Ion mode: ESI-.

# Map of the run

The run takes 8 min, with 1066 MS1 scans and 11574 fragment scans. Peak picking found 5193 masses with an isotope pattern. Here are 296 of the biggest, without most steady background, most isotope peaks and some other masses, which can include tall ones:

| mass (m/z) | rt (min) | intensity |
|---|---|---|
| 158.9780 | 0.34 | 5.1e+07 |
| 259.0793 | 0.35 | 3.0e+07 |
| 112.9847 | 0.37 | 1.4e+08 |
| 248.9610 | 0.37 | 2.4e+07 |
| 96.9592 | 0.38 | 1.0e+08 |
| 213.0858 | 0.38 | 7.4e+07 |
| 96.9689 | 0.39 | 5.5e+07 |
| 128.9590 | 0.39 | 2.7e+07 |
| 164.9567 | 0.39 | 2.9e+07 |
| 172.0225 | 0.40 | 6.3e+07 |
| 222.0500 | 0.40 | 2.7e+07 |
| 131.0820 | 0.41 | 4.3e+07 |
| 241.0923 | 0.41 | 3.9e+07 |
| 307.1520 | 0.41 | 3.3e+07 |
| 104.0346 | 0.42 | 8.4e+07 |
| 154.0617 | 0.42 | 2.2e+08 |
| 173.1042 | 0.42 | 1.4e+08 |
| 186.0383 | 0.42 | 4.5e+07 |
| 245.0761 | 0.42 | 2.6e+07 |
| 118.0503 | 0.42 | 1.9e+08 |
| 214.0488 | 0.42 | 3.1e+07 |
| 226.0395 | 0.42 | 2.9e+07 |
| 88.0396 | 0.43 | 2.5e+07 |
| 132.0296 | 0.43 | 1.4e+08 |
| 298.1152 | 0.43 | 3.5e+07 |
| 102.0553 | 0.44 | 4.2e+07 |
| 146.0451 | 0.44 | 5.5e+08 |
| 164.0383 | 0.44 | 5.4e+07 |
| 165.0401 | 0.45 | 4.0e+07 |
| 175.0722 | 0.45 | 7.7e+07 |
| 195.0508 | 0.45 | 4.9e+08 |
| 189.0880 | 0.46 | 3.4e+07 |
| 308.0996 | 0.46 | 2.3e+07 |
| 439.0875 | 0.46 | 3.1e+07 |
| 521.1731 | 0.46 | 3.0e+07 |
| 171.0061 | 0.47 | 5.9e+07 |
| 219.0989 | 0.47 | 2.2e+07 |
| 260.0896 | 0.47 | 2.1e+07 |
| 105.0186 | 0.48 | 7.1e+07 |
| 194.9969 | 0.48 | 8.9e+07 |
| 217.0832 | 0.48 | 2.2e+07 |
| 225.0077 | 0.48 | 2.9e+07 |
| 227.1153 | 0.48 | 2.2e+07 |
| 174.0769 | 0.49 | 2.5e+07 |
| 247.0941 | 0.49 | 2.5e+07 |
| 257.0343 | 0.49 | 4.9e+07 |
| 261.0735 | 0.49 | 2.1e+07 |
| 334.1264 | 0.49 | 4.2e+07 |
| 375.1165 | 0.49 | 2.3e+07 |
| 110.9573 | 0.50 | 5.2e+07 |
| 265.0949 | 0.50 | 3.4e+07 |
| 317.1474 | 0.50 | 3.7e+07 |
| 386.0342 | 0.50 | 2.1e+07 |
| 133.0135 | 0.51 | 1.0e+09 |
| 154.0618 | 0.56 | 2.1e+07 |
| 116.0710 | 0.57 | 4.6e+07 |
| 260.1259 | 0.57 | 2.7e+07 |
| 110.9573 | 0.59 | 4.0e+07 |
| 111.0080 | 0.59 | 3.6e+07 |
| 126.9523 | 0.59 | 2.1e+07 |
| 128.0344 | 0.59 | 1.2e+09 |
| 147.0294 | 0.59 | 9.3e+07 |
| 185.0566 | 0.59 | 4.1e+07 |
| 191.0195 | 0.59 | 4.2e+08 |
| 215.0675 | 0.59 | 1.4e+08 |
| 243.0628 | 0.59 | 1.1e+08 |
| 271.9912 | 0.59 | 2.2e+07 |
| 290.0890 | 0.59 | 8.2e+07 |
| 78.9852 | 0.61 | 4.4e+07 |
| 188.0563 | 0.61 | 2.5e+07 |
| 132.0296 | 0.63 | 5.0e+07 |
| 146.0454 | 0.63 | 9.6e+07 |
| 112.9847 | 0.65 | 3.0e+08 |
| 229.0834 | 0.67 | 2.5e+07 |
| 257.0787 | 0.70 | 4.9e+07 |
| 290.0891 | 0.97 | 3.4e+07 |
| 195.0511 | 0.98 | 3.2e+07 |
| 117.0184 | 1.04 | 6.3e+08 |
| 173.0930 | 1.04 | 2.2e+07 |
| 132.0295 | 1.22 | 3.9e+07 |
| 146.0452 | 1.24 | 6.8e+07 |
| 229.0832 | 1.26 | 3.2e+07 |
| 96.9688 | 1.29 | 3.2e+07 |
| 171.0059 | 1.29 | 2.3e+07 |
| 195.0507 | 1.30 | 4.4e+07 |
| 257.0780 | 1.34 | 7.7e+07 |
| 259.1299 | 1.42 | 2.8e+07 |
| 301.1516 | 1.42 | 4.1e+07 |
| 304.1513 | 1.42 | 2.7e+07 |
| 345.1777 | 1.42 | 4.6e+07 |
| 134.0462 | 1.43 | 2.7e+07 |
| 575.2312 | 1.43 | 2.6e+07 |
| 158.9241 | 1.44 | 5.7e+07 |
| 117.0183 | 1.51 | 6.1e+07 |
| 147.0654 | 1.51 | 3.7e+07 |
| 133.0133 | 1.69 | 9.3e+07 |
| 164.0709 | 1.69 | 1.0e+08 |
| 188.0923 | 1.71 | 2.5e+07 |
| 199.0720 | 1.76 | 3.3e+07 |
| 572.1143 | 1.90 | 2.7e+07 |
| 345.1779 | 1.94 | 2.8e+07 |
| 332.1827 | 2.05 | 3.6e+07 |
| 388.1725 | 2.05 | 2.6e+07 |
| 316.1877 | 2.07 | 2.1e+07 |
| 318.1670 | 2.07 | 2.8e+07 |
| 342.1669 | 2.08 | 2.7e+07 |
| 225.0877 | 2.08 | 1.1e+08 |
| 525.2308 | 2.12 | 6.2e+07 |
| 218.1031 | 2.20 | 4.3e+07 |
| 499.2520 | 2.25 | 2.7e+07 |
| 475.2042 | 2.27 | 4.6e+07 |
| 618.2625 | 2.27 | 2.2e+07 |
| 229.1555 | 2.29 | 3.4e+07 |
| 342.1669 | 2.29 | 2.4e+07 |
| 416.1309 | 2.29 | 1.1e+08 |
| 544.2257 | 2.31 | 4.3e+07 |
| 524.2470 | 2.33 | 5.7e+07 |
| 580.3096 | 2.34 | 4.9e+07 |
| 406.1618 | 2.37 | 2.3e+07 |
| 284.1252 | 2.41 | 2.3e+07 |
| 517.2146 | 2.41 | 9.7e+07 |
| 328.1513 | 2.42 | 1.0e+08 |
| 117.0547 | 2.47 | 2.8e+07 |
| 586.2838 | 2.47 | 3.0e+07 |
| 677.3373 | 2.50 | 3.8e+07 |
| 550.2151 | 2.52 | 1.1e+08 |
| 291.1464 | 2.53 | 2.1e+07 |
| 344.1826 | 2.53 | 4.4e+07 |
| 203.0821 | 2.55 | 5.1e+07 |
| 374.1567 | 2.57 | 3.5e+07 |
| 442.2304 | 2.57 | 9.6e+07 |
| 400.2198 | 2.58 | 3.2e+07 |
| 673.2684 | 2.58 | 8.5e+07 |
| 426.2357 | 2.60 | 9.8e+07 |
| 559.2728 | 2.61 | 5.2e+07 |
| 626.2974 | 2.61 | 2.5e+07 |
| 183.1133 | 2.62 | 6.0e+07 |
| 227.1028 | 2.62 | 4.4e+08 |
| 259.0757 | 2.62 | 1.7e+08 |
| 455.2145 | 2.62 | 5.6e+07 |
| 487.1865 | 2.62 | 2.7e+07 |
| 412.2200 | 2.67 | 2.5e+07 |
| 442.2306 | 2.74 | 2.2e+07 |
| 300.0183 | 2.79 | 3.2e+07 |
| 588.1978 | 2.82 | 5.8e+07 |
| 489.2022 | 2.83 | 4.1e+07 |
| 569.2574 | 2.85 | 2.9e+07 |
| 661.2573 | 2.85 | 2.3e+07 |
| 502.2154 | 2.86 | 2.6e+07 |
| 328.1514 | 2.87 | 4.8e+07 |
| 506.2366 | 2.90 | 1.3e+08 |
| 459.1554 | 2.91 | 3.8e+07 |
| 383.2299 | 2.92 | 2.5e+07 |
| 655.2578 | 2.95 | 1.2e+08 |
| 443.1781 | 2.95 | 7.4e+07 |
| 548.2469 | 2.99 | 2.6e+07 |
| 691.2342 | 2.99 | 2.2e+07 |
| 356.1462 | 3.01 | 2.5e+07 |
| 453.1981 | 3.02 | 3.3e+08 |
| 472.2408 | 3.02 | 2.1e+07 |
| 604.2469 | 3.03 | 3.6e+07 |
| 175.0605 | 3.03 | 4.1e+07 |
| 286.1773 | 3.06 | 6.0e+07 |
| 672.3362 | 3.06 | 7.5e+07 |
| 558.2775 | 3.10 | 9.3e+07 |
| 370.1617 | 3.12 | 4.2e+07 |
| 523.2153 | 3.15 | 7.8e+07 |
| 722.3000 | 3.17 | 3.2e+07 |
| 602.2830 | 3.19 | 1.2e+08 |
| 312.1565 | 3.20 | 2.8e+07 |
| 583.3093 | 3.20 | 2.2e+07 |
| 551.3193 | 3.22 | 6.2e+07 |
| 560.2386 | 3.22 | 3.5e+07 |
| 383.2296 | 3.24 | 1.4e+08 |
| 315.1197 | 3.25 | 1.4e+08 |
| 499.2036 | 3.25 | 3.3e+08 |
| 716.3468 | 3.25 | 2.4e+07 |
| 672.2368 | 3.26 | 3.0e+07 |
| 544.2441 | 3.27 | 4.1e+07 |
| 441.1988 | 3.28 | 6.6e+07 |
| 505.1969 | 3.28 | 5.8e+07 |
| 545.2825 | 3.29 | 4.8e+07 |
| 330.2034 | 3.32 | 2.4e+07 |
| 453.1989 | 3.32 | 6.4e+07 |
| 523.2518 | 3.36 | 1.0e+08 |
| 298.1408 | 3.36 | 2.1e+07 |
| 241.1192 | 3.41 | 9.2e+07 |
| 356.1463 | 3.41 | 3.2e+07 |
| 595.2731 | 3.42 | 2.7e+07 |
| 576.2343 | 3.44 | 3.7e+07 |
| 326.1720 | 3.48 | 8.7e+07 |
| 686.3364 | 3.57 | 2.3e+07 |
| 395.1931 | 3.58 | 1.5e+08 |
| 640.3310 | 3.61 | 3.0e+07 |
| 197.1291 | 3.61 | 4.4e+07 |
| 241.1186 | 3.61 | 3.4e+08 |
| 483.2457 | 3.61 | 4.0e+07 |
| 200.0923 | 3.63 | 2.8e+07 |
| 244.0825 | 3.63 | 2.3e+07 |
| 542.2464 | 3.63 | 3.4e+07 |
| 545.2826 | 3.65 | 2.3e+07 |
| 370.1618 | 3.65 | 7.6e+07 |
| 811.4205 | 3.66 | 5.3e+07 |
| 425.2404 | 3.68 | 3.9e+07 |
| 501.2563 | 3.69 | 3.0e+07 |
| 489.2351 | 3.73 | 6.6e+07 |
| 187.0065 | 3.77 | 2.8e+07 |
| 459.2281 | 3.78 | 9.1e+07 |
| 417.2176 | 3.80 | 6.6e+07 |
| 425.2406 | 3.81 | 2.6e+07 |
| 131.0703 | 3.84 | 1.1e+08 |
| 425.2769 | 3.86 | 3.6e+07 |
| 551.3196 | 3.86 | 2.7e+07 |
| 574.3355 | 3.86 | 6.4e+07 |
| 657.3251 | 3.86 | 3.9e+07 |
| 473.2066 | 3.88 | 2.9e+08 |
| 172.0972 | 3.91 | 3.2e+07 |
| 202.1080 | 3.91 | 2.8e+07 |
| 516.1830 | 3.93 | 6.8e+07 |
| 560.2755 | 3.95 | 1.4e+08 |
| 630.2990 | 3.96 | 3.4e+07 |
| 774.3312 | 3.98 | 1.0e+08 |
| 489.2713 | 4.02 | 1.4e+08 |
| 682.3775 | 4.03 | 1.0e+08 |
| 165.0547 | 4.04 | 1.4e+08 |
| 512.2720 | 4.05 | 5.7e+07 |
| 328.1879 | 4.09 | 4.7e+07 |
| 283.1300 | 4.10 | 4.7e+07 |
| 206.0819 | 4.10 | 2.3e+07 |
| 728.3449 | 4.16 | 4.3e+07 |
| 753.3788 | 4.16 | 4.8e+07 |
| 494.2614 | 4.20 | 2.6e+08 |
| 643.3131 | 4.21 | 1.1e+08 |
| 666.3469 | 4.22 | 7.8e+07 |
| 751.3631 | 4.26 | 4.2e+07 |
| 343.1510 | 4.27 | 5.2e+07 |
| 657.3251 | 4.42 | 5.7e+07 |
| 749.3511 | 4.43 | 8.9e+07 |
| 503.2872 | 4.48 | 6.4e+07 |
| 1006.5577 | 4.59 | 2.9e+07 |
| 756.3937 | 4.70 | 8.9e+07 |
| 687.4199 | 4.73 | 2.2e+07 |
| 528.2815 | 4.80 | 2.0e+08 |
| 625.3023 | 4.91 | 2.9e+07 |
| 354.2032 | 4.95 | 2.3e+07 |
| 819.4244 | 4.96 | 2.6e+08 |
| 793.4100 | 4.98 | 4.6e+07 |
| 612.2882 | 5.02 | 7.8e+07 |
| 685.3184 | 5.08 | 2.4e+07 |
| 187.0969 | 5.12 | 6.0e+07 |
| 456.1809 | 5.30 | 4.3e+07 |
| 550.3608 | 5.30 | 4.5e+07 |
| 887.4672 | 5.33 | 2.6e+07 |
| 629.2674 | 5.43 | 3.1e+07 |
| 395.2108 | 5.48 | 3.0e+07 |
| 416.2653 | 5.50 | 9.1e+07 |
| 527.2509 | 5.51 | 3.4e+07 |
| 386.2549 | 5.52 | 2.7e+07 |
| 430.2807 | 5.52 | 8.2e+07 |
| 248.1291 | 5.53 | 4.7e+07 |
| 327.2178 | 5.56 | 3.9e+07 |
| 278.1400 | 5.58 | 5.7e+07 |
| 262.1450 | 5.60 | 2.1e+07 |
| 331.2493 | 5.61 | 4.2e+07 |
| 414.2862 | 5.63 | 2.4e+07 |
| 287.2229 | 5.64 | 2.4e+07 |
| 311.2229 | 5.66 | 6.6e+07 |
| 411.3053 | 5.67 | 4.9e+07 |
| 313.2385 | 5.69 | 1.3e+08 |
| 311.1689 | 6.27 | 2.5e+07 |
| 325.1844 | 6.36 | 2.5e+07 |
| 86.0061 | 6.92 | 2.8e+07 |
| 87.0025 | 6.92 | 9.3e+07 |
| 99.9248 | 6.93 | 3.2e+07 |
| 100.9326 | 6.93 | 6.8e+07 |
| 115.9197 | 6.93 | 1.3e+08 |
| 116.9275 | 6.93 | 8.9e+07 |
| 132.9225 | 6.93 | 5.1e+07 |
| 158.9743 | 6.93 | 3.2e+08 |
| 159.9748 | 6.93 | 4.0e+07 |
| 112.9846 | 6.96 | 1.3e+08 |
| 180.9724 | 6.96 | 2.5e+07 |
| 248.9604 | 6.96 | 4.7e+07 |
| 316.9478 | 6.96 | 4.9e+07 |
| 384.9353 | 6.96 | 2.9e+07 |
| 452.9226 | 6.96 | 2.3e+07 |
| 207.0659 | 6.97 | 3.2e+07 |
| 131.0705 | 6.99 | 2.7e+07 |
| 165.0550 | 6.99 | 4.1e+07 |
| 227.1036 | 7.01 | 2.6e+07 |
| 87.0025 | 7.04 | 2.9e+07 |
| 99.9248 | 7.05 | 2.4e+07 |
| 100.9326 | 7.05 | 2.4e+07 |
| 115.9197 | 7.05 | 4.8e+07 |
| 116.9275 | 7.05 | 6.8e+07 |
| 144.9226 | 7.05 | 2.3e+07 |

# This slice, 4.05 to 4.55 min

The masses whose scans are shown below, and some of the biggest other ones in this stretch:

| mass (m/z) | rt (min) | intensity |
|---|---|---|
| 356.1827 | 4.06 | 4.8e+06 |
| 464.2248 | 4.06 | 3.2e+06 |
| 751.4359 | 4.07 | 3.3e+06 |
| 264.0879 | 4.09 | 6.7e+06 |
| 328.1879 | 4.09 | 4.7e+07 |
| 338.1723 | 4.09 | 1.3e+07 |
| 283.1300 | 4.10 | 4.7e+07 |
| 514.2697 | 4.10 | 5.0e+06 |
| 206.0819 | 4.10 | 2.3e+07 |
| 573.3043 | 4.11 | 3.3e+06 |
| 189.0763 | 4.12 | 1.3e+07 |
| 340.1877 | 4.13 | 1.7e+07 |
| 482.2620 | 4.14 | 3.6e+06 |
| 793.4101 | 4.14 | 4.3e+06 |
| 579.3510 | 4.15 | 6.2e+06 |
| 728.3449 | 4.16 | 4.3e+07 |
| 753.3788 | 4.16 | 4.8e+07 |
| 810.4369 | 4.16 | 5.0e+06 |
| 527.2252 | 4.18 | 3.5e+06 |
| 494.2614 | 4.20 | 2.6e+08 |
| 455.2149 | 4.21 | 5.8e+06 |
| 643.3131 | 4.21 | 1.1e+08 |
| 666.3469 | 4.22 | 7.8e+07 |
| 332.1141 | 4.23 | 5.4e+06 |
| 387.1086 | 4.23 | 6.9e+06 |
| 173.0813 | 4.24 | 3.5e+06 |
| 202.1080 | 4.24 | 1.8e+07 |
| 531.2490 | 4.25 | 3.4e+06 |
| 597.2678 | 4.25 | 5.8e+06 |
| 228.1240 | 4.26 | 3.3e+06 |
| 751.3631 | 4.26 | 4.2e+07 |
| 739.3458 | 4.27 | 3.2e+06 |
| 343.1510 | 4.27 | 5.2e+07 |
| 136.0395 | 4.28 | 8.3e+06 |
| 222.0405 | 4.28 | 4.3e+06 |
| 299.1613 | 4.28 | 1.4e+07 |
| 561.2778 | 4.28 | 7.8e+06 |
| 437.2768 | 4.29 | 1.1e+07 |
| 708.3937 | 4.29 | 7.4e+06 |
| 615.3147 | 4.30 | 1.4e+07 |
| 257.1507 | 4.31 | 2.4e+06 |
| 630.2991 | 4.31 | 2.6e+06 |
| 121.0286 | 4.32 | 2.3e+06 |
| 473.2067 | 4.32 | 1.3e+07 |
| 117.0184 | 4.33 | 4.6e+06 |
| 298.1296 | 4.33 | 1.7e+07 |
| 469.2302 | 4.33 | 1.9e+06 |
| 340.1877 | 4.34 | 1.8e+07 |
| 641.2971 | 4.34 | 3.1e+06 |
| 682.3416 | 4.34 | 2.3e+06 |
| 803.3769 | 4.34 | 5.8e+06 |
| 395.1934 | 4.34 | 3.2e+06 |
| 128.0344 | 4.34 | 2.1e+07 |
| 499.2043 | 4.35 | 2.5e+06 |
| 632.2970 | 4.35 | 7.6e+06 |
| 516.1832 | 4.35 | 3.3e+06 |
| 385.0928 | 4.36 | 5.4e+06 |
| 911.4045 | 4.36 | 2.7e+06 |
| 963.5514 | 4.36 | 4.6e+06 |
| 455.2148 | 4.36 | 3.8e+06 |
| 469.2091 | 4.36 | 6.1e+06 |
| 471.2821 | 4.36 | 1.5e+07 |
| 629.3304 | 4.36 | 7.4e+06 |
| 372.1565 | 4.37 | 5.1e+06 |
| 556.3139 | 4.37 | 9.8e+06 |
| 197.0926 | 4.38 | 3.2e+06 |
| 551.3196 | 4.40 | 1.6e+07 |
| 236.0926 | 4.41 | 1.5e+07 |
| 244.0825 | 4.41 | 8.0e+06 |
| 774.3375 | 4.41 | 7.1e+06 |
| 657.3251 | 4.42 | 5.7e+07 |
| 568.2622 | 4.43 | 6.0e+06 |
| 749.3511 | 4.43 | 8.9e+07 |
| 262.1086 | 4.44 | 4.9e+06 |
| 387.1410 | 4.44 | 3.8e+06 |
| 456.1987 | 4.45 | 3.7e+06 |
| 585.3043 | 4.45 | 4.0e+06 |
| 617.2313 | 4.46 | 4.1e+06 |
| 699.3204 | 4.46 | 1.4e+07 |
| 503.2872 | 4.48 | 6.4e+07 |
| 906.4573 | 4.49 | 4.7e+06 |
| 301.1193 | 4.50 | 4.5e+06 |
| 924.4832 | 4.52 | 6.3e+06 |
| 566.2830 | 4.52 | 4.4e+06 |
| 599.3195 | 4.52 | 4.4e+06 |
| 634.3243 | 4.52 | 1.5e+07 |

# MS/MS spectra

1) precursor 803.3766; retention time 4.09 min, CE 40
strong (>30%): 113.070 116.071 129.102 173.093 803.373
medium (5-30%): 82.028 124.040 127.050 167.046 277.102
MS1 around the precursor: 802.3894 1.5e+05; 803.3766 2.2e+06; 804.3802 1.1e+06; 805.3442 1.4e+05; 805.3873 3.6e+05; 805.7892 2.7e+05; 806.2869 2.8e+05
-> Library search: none. Formula: undetermined. Fragments with one fitting formula: 116.071 C5H10NO2-.

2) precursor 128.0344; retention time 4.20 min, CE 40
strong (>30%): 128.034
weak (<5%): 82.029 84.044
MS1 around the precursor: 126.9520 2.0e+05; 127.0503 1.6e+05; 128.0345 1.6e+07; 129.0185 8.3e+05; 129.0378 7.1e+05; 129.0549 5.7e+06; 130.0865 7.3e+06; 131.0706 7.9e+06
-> Composition C5H6NO3-; not identified further. Likely class: Carboxylic acids and derivatives. May be an in-source fragment.
Peak formulas, by exact mass:
82.029 C4H4NO- (loss of CH2O2)
84.044 C4H6NO- (loss of CO2)
128.034 C5H6NO3- (precursor)

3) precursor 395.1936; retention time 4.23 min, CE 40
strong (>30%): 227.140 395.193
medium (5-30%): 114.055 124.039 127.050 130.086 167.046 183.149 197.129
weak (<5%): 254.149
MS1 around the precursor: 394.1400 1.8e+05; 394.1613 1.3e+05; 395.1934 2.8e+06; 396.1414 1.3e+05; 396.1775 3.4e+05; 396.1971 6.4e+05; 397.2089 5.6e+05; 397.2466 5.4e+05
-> Composition C18H27N4O6-; not identified further. Likely class: Polypeptides.
Peak formulas, by exact mass:
114.055 C5H8NO2-
124.039 C6H6NO2-
127.050 C5H7N2O2-
130.086 C6H12NO2-
183.149 C10H19N2O-
197.129 C10H17N2O2-
227.140 C11H19N2O3-
254.149 C12H20N3O3-
395.193 C18H27N4O6- (precursor)

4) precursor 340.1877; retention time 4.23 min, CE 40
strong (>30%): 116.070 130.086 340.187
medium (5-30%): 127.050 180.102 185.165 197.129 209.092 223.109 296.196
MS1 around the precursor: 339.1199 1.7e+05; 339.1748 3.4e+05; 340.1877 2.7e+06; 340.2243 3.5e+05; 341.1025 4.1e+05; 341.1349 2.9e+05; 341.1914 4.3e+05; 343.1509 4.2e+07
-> Ion C16H26N3O5-, likely [M-H]- of C16H27N3O5; structure open.
Peak formulas, by exact mass:
116.070 C5H10NO2-
127.050 C5H7N2O2-
130.086 C6H12NO2-
180.102 C10H14NO2-
185.165 C10H21N2O-
197.129 C10H17N2O2-
209.092 C10H13N2O3-
296.196 C15H26N3O3- (loss of CO2)
340.187 C16H26N3O5- (precursor)

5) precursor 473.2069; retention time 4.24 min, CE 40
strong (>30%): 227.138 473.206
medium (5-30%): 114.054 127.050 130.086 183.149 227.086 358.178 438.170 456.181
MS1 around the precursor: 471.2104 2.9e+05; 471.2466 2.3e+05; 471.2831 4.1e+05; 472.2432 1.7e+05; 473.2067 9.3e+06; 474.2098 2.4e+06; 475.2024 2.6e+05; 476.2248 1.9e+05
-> Reads as magnesium adduct ion (MgC18H33N4O9-).

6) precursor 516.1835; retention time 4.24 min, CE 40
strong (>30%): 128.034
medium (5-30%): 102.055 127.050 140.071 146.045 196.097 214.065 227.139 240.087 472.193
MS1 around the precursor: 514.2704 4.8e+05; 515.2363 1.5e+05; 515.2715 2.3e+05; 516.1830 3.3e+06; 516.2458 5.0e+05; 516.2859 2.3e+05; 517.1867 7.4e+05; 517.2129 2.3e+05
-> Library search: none. Formula: undetermined. Precursor loses CO2 to 472.193. Fragments with one fitting formula: 128.034 C5H6NO3-, 102.055 C4H8NO2-.

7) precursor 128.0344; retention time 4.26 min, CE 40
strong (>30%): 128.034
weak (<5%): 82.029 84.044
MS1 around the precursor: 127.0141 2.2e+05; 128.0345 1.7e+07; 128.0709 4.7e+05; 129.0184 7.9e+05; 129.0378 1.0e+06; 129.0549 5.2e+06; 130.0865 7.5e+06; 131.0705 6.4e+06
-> Composition C5H6NO3-; not identified further. Likely class: Carboxylic acids and derivatives. May be an in-source fragment.
Peak formulas, by exact mass:
82.029 C4H4NO- (loss of CH2O2)
84.044 C4H6NO- (loss of CO2)
128.034 C5H6NO3- (precursor)

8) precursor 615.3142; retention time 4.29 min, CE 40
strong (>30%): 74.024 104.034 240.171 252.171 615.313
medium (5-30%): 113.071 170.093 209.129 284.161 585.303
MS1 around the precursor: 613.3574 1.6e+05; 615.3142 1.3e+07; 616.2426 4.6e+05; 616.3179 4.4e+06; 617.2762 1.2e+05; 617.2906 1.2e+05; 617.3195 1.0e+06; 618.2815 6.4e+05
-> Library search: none. Tentative formulas, best first: C30H43N6O8- 0.13. Precursor loses CH2O to 585.303. Fragments with one fitting formula: 113.071 C5H9N2O-, 104.034 C3H6NO3-, 74.024 C2H4NO2-.

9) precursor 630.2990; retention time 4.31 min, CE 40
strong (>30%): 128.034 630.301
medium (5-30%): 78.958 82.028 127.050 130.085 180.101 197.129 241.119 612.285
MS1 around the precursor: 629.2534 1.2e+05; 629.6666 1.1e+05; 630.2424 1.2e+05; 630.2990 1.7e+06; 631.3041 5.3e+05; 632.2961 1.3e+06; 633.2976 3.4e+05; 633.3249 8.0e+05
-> Ion C27H44N5O12-, likely [M-H]- of C27H45N5O12; structure open.
Peak formulas, by exact mass:
82.028 C4H4NO-
127.050 C5H7N2O2-
128.034 C5H6NO3-
130.085 C6H12NO2-
180.101 C10H14NO2-
197.129 C10H17N2O2-
241.119 C11H17N2O4-
612.285 C27H42N5O11- (loss of H2O)
630.301 C27H44N5O12- (precursor)

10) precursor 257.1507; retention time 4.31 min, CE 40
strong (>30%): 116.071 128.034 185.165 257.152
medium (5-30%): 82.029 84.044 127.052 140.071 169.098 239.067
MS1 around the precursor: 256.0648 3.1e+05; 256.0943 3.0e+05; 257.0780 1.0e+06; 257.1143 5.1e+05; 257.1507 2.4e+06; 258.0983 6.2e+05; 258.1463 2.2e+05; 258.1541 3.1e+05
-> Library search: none. Formula: undetermined. Fragments with one fitting formula: 128.034 C5H6NO3-, 116.071 C5H10NO2-, 84.044 C4H6NO-.

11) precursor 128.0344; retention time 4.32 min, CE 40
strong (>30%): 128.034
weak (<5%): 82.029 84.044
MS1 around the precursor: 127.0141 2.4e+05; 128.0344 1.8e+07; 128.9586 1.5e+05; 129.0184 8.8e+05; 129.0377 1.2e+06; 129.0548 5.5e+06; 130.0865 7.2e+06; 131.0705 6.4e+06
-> Composition C5H6NO3-; not identified further. Likely class: Carboxylic acids and derivatives. May be an in-source fragment.
Peak formulas, by exact mass:
82.029 C4H4NO- (loss of CH2O2)
84.044 C4H6NO- (loss of CO2)
128.034 C5H6NO3- (precursor)

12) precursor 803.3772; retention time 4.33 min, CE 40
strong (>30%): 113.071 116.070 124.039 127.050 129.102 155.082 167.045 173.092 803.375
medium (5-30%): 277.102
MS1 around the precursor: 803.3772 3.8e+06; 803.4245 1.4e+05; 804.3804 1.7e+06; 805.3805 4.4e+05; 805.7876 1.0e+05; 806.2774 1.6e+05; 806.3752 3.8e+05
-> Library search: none. Formula: undetermined. Fragments with one fitting formula: 116.070 C5H10NO2-, 113.071 C5H9N2O-.

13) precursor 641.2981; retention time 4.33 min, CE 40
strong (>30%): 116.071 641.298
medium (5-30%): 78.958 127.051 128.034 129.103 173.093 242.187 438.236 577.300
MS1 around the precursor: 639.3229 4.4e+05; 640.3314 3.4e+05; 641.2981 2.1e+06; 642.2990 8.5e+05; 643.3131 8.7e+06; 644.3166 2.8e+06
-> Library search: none. Formula: undetermined. Fragments with one fitting formula: 129.103 C6H13N2O-, 128.034 C5H6NO3-, 116.071 C5H10NO2-.

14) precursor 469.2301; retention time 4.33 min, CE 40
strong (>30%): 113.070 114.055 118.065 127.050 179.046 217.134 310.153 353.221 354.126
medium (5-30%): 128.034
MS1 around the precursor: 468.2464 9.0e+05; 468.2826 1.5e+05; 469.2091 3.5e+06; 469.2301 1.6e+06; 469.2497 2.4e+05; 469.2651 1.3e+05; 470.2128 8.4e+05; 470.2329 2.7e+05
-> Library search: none. Formula: undetermined. Fragments with one fitting formula: 128.034 C5H6NO3-, 114.055 C5H8NO2-. The spectrum may be mixed.

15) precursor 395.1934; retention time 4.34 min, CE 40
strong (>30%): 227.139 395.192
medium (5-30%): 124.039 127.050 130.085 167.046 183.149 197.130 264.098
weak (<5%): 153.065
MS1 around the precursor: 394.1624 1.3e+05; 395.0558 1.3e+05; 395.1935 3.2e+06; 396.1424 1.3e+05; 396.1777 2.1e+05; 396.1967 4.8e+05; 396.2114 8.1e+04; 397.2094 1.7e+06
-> Ion C18H27N4O6-, likely [M-H]- of C18H28N4O6; structure open. Likely class: Polypeptides.
Ranked candidates for C18H28N4O6 [M-H]-:
CCC(C)C(NC(=O)C1CCCN1C(=O)CNC(=O)C1CCC(=O)N1)C(=O)O (in silico) (0.09)
CC(C)CC(NC(=O)C1CCCN1C(=O)CNC(=O)C1CCC(=O)N1)C(=O)O (in silico) (0.07)
none of these (0.84)
Peak formulas, by exact mass:
124.039 C6H6NO2-
127.050 C5H7N2O2-
130.085 C6H12NO2-
153.065 C7H9N2O2-
167.046 C7H7N2O3-
183.149 C10H19N2O-
227.139 C11H19N2O3-
395.192 C18H27N4O6- (precursor)

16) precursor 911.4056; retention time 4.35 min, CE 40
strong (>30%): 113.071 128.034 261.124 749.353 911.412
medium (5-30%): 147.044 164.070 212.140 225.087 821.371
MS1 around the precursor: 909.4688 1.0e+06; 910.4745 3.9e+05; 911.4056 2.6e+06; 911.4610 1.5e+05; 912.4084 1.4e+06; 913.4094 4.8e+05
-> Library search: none. Formula: undetermined. Precursor loses C6H10O5 to 749.353. Fragments with one fitting formula: 128.034 C5H6NO3-, 113.071 C5H9N2O-.

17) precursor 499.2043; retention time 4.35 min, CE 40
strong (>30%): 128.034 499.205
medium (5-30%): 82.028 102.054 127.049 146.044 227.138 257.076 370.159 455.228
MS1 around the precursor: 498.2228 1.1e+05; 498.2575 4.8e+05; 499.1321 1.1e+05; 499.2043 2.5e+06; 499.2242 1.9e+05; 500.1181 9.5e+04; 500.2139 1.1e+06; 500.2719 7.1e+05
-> Composition C21H31N4O10-; not identified further.
Peak formulas, by exact mass:
82.028 C4H4NO-
102.054 C4H8NO2-
127.049 C5H7N2O2-
128.034 C5H6NO3-
146.044 C5H8NO4-
227.138 C11H19N2O3-
257.076 C10H13N2O6-
370.159 C16H24N3O7-
499.205 C21H31N4O10- (precursor)

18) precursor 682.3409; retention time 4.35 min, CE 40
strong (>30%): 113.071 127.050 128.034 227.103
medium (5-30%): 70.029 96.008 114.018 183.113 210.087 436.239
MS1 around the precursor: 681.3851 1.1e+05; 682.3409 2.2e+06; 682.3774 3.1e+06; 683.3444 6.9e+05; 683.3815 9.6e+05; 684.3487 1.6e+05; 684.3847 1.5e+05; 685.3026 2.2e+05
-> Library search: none. Formula: undetermined. Fragments with one fitting formula: 128.034 C5H6NO3-, 114.018 C4H4NO3-, 113.071 C5H9N2O-, 96.008 C4H2NO2-, 70.029 C3H4NO-. The spectrum may be mixed.

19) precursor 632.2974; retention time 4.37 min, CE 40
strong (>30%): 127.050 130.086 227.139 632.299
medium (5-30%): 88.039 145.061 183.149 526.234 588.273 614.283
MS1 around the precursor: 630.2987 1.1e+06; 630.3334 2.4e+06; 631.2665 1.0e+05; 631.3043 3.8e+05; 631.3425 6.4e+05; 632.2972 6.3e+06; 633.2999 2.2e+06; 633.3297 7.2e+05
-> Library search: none. Tentative formulas, best first: C35H42N3O8- 0.18. Precursor loses H2O to 614.283. Fragments with one fitting formula: 88.039 C3H6NO2-.

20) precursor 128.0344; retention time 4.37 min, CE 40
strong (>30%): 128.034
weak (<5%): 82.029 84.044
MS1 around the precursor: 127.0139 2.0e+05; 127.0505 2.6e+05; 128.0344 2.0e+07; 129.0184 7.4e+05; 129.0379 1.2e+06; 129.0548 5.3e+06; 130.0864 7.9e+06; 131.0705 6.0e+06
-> Composition C5H6NO3-; not identified further. Likely class: Carboxylic acids and derivatives. May be an in-source fragment.
Peak formulas, by exact mass:
82.029 C4H4NO- (loss of CH2O2)
84.044 C4H6NO- (loss of CO2)
128.034 C5H6NO3- (precursor)

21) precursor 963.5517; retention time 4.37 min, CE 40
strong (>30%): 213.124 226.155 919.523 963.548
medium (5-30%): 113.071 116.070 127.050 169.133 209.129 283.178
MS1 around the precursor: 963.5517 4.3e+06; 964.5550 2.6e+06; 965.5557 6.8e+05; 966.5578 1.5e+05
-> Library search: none. Formula: undetermined. Fragments with one fitting formula: 116.070 C5H10NO2-, 113.071 C5H9N2O-.

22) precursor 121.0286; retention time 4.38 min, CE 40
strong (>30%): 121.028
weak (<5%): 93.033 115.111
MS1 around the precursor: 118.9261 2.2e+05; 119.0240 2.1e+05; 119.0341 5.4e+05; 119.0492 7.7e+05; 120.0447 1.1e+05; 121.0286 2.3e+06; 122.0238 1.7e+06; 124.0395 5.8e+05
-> Ion C7H5O2-, likely [M-H]- of C7H6O2; structure open.
Ranked candidates for C7H6O2 [M-H]-:
3-Hydroxybenzaldehyde, O=Cc1cccc(O)c1 (0.14)
2-Hydroxybenzaldehyde, O=Cc1ccccc1O (0.05)
2-hydroxy-4-methylidenecyclohexa-2,5-dien-1-one, C=C1C=CC(=O)C(O)=C1 (0.04)
none of these (0.77)
Peak formulas, by exact mass:
93.033 C6H5O- (loss of CO)
121.028 C7H5O2- (precursor)

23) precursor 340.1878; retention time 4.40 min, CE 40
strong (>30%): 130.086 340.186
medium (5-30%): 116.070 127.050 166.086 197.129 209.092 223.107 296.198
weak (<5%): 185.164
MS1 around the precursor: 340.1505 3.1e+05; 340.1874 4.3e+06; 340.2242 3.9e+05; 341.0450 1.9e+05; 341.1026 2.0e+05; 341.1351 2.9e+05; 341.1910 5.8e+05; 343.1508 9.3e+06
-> Composition C16H26N3O5-; not identified further.
Peak formulas, by exact mass:
116.070 C5H10NO2-
127.050 C5H7N2O2-
130.086 C6H12NO2-
166.086 C9H12NO2-
185.164 C10H21N2O-
197.129 C10H17N2O2-
209.092 C10H13N2O3-
223.107 C11H15N2O3-
340.186 C16H26N3O5- (precursor)

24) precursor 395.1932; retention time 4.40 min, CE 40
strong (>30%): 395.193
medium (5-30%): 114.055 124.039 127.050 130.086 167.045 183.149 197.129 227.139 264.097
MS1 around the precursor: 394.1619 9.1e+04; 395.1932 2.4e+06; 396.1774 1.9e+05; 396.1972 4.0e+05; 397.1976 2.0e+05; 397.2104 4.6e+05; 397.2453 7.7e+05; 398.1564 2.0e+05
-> Ion C18H27N4O6-, likely [M-H]- of C18H28N4O6; structure open. Likely class: Polypeptides.
Ranked candidates for C18H28N4O6 [M-H]-:
CCC(C)C(NC(=O)C1CCCN1C(=O)CNC(=O)C1CCC(=O)N1)C(=O)O (in silico) (0.09)
CC(C)CC(NC(=O)C1CCCN1C(=O)CNC(=O)C1CCC(=O)N1)C(=O)O (in silico) (0.07)
none of these (0.84)
Peak formulas, by exact mass:
114.055 C5H8NO2-
124.039 C6H6NO2-
127.050 C5H7N2O2-
130.086 C6H12NO2-
167.045 C7H7N2O3-
183.149 C10H19N2O-
197.129 C10H17N2O2-
227.139 C11H19N2O3-
264.097 C12H14N3O4-
395.193 C18H27N4O6- (precursor)

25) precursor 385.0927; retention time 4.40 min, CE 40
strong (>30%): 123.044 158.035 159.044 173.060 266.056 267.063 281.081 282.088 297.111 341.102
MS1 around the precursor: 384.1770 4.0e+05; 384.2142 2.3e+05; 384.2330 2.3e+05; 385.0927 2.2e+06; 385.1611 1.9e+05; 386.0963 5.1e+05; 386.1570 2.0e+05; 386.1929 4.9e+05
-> Ion C20H17O8-, likely [M-H]- of C20H18O8; structure open.
Ranked candidates for C20H18O8 [M-H]-:
COc1cc(C=C(C(=O)O)C(=Cc2ccc(O)c(OC)c2)C(=O)O)ccc1O (0.21)
COc1cc(C=C(C(=O)O)c2c(C=CC(=O)O)ccc(OC)c2O)ccc1O (0.06)
Dehydrodiferulic dilactone, COc1cc(C2OC(=O)C3C(c4ccc(O)c(OC)c4)OC(=O)C23)ccc1O (0.04)
COc1cc(C2c3cc(O)c(OC)cc3C=C(C(=O)O)C2C(=O)O)ccc1O (0.03)
none of these (0.66)
Peak formulas, by exact mass:
123.044 C7H7O2-
159.044 C10H7O2-
173.060 C11H9O2-
267.063 C16H11O4-
281.081 C17H13O4-
297.111 C18H17O4- (loss of C2O4)
341.102 C19H17O6- (loss of CO2)

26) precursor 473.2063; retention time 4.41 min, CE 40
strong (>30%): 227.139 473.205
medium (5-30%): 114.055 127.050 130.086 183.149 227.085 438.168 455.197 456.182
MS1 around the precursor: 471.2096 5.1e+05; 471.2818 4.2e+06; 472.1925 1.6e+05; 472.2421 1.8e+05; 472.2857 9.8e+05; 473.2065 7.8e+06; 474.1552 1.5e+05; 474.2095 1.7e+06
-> Reads as magnesium adduct ion (MgC18H33N4O9-).

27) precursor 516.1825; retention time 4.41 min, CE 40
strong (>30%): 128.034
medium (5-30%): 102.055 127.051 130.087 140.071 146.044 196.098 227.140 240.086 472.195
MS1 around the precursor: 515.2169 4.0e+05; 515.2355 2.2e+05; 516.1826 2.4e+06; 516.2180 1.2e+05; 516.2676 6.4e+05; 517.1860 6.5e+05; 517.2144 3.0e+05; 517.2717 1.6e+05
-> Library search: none. Formula: undetermined. Fragments with one fitting formula: 128.034 C5H6NO3-, 102.055 C4H8NO2-.

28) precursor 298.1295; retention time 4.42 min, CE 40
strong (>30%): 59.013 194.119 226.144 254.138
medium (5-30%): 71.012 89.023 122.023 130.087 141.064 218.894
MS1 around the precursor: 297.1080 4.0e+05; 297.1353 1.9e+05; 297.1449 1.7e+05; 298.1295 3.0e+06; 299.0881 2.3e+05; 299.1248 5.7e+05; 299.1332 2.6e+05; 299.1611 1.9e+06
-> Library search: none. Tentative formulas, best first: C14H20NO6- 0.88. The first would be C14H21NO6 as [M-H]-. Under C14H20NO6-: fragment formulas: 254.138 C13H20NO4-, 226.144 C12H20NO3-, 194.119 C11H16NO2-, 130.087 C6H12NO2-, 122.023 C6H4NO2-, 89.023 C3H5O3-, 71.012 C3H3O2-, 59.013 C2H3O2-. Precursor loses CO2 to 254.138.

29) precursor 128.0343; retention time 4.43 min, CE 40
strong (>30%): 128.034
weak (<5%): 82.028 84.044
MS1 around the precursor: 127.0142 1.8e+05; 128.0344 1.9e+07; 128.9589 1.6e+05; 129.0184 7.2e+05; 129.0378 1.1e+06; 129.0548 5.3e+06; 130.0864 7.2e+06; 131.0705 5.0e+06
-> Composition C5H6NO3-; not identified further. Likely class: Carboxylic acids and derivatives. May be an in-source fragment.
Peak formulas, by exact mass:
82.028 C4H4NO- (loss of CH2O2)
84.044 C4H6NO- (loss of CO2)
128.034 C5H6NO3- (precursor)

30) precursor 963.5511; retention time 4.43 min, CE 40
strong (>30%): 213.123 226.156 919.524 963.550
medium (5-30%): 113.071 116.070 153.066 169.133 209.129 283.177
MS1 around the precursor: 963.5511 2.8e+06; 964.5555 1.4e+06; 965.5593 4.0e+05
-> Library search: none. Formula: undetermined. Fragments with one fitting formula: 116.070 C5H10NO2-.

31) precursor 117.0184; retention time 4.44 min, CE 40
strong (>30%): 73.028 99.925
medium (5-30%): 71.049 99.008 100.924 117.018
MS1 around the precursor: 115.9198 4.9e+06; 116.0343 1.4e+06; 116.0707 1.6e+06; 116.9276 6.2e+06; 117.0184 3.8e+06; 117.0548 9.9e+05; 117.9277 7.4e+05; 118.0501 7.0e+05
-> [M-H]- of C4H6O4; best candidate, uncertain: Succinic acid, O=C(O)CCC(=O)O. The spectrum may be mixed.

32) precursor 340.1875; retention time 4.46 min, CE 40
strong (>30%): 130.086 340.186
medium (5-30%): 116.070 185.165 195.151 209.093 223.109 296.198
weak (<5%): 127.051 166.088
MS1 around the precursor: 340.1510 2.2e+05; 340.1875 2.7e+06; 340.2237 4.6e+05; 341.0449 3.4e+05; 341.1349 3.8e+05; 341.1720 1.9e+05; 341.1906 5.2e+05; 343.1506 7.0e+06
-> Composition C16H26N3O5-; not identified further. A better scan would help confirm this.
Peak formulas, by exact mass:
116.070 C5H10NO2-
127.051 C5H7N2O2-
130.086 C6H12NO2-
185.165 C10H21N2O-
209.093 C10H13N2O3-
296.198 C15H26N3O3- (loss of CO2)
340.186 C16H26N3O5- (precursor)

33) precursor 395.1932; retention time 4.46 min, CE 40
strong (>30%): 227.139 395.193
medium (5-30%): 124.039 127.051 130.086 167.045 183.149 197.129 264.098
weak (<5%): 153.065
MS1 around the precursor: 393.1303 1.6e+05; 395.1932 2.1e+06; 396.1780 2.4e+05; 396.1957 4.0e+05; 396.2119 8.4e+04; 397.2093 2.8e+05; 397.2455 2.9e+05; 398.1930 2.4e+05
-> Ion C18H27N4O6-, likely [M-H]- of C18H28N4O6; structure open. Likely class: Polypeptides.
Ranked candidates for C18H28N4O6 [M-H]-:
CCC(C)C(NC(=O)C1CCCN1C(=O)CNC(=O)C1CCC(=O)N1)C(=O)O (in silico) (0.09)
CC(C)CC(NC(=O)C1CCCN1C(=O)CNC(=O)C1CCC(=O)N1)C(=O)O (in silico) (0.07)
none of these (0.84)
Peak formulas, by exact mass:
124.039 C6H6NO2-
127.051 C5H7N2O2-
130.086 C6H12NO2-
153.065 C7H9N2O2-
167.045 C7H7N2O3-
183.149 C10H19N2O-
197.129 C10H17N2O2-
227.139 C11H19N2O3-
395.193 C18H27N4O6- (precursor)

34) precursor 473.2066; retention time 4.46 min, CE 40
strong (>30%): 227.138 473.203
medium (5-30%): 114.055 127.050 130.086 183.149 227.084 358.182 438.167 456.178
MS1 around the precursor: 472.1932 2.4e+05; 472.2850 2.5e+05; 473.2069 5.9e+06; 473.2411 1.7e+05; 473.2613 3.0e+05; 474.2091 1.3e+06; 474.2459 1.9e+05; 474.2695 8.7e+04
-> Reads as magnesium adduct ion (MgC18H33N4O9-).

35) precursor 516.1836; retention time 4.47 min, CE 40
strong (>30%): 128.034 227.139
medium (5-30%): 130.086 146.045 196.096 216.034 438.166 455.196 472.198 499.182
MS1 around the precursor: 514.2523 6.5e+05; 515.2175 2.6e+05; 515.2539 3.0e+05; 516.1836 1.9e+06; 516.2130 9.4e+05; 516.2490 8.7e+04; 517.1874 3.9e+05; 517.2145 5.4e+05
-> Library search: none. Formula: undetermined. Fragments with one fitting formula: 128.034 C5H6NO3-.

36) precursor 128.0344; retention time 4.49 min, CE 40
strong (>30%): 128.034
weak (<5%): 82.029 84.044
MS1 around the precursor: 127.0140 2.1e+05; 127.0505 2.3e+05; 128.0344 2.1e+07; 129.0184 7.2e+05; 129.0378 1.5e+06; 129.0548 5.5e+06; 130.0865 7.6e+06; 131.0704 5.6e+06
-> Composition C5H6NO3-; not identified further. Likely class: Carboxylic acids and derivatives. May be an in-source fragment.
Peak formulas, by exact mass:
82.029 C4H4NO- (loss of CH2O2)
84.044 C4H6NO- (loss of CO2)
128.034 C5H6NO3- (precursor)

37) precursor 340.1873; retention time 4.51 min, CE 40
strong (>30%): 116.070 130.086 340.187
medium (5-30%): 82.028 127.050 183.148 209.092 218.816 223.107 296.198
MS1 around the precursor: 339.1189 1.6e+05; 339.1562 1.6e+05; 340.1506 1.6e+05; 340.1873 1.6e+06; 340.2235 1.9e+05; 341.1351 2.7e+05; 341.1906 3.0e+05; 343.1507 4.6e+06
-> Ion C16H26N3O5-, likely [M-H]- of C16H27N3O5; structure open.
Peak formulas, by exact mass:
82.028 C4H4NO-
116.070 C5H10NO2-
127.050 C5H7N2O2-
130.086 C6H12NO2-
183.148 C10H19N2O-
209.092 C10H13N2O3-
223.107 C11H15N2O3-
340.187 C16H26N3O5- (precursor)

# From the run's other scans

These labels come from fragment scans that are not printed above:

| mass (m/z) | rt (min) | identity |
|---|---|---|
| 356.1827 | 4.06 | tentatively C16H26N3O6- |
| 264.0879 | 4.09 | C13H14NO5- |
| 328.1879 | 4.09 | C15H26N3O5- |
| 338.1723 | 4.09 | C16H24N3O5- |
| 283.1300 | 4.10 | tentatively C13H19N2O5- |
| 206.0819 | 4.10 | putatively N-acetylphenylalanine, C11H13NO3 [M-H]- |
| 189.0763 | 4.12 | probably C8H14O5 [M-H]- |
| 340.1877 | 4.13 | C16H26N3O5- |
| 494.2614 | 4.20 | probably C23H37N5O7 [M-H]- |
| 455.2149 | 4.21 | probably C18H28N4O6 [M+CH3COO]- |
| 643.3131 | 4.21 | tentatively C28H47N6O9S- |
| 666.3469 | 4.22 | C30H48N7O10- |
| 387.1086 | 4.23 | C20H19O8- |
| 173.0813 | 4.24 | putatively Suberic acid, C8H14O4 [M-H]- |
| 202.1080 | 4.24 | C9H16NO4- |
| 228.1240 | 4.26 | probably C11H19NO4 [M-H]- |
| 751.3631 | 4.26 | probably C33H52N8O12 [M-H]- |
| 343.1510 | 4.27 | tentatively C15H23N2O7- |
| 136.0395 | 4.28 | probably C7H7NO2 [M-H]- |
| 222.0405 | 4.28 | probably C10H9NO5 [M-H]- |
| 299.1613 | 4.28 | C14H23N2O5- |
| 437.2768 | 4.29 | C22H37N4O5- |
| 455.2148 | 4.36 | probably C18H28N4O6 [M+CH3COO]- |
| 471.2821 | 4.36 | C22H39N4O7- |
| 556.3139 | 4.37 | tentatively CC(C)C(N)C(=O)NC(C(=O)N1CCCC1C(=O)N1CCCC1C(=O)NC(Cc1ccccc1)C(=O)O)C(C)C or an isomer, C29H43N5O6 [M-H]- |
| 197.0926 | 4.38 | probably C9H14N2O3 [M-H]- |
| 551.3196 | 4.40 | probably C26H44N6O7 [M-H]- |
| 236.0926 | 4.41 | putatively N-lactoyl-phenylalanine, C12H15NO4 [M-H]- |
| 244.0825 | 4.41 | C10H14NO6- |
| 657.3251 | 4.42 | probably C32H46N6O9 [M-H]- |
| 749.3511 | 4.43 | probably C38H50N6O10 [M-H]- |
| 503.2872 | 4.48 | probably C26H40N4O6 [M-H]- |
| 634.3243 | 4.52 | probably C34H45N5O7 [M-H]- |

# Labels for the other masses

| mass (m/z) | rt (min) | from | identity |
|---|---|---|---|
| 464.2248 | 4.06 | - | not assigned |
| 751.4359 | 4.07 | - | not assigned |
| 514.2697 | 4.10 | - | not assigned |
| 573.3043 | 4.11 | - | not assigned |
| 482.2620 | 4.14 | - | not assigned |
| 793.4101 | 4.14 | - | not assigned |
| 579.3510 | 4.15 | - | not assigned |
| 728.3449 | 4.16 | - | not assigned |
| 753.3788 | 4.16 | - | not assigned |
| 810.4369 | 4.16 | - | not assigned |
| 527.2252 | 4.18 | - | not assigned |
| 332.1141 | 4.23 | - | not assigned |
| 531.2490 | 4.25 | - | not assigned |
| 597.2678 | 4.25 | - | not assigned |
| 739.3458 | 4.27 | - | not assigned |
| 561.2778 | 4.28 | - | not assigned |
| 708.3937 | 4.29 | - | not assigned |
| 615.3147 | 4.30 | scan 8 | not assigned |
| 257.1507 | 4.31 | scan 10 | not assigned |
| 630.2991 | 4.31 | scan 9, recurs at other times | probably C27H45N5O12 [M-H]- (perhaps background, or a peak's tail) |
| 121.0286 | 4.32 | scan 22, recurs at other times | probably C7H6O2 [M-H]- (perhaps background, or a peak's tail) |
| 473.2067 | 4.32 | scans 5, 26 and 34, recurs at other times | probably a magnesium adduct ion (perhaps background, or a peak's tail) |
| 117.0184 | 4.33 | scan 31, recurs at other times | tentatively Succinic acid, C4H6O4 [M-H]- (the spectrum may be mixed) (perhaps background, or a peak's tail) |
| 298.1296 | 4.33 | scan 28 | not assigned |
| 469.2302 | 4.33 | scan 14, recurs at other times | not assigned (perhaps background, or a peak's tail) |
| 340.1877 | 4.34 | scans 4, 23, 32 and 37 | probably C16H27N3O5 [M-H]- |
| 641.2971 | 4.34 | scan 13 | not assigned |
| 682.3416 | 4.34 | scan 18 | not assigned |
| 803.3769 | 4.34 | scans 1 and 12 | not assigned |
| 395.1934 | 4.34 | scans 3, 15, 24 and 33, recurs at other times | probably C18H28N4O6 [M-H]- (perhaps background, or a peak's tail) |
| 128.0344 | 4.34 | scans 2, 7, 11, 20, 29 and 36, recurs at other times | C5H6NO3- (perhaps background, or a peak's tail) |
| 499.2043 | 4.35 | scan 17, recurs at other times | C21H31N4O10- (perhaps background, or a peak's tail) |
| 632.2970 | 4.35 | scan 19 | not assigned |
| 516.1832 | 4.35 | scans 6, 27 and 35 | not assigned |
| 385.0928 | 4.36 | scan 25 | probably C20H18O8 [M-H]- |
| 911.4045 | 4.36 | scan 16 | not assigned |
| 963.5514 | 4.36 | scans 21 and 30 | not assigned |
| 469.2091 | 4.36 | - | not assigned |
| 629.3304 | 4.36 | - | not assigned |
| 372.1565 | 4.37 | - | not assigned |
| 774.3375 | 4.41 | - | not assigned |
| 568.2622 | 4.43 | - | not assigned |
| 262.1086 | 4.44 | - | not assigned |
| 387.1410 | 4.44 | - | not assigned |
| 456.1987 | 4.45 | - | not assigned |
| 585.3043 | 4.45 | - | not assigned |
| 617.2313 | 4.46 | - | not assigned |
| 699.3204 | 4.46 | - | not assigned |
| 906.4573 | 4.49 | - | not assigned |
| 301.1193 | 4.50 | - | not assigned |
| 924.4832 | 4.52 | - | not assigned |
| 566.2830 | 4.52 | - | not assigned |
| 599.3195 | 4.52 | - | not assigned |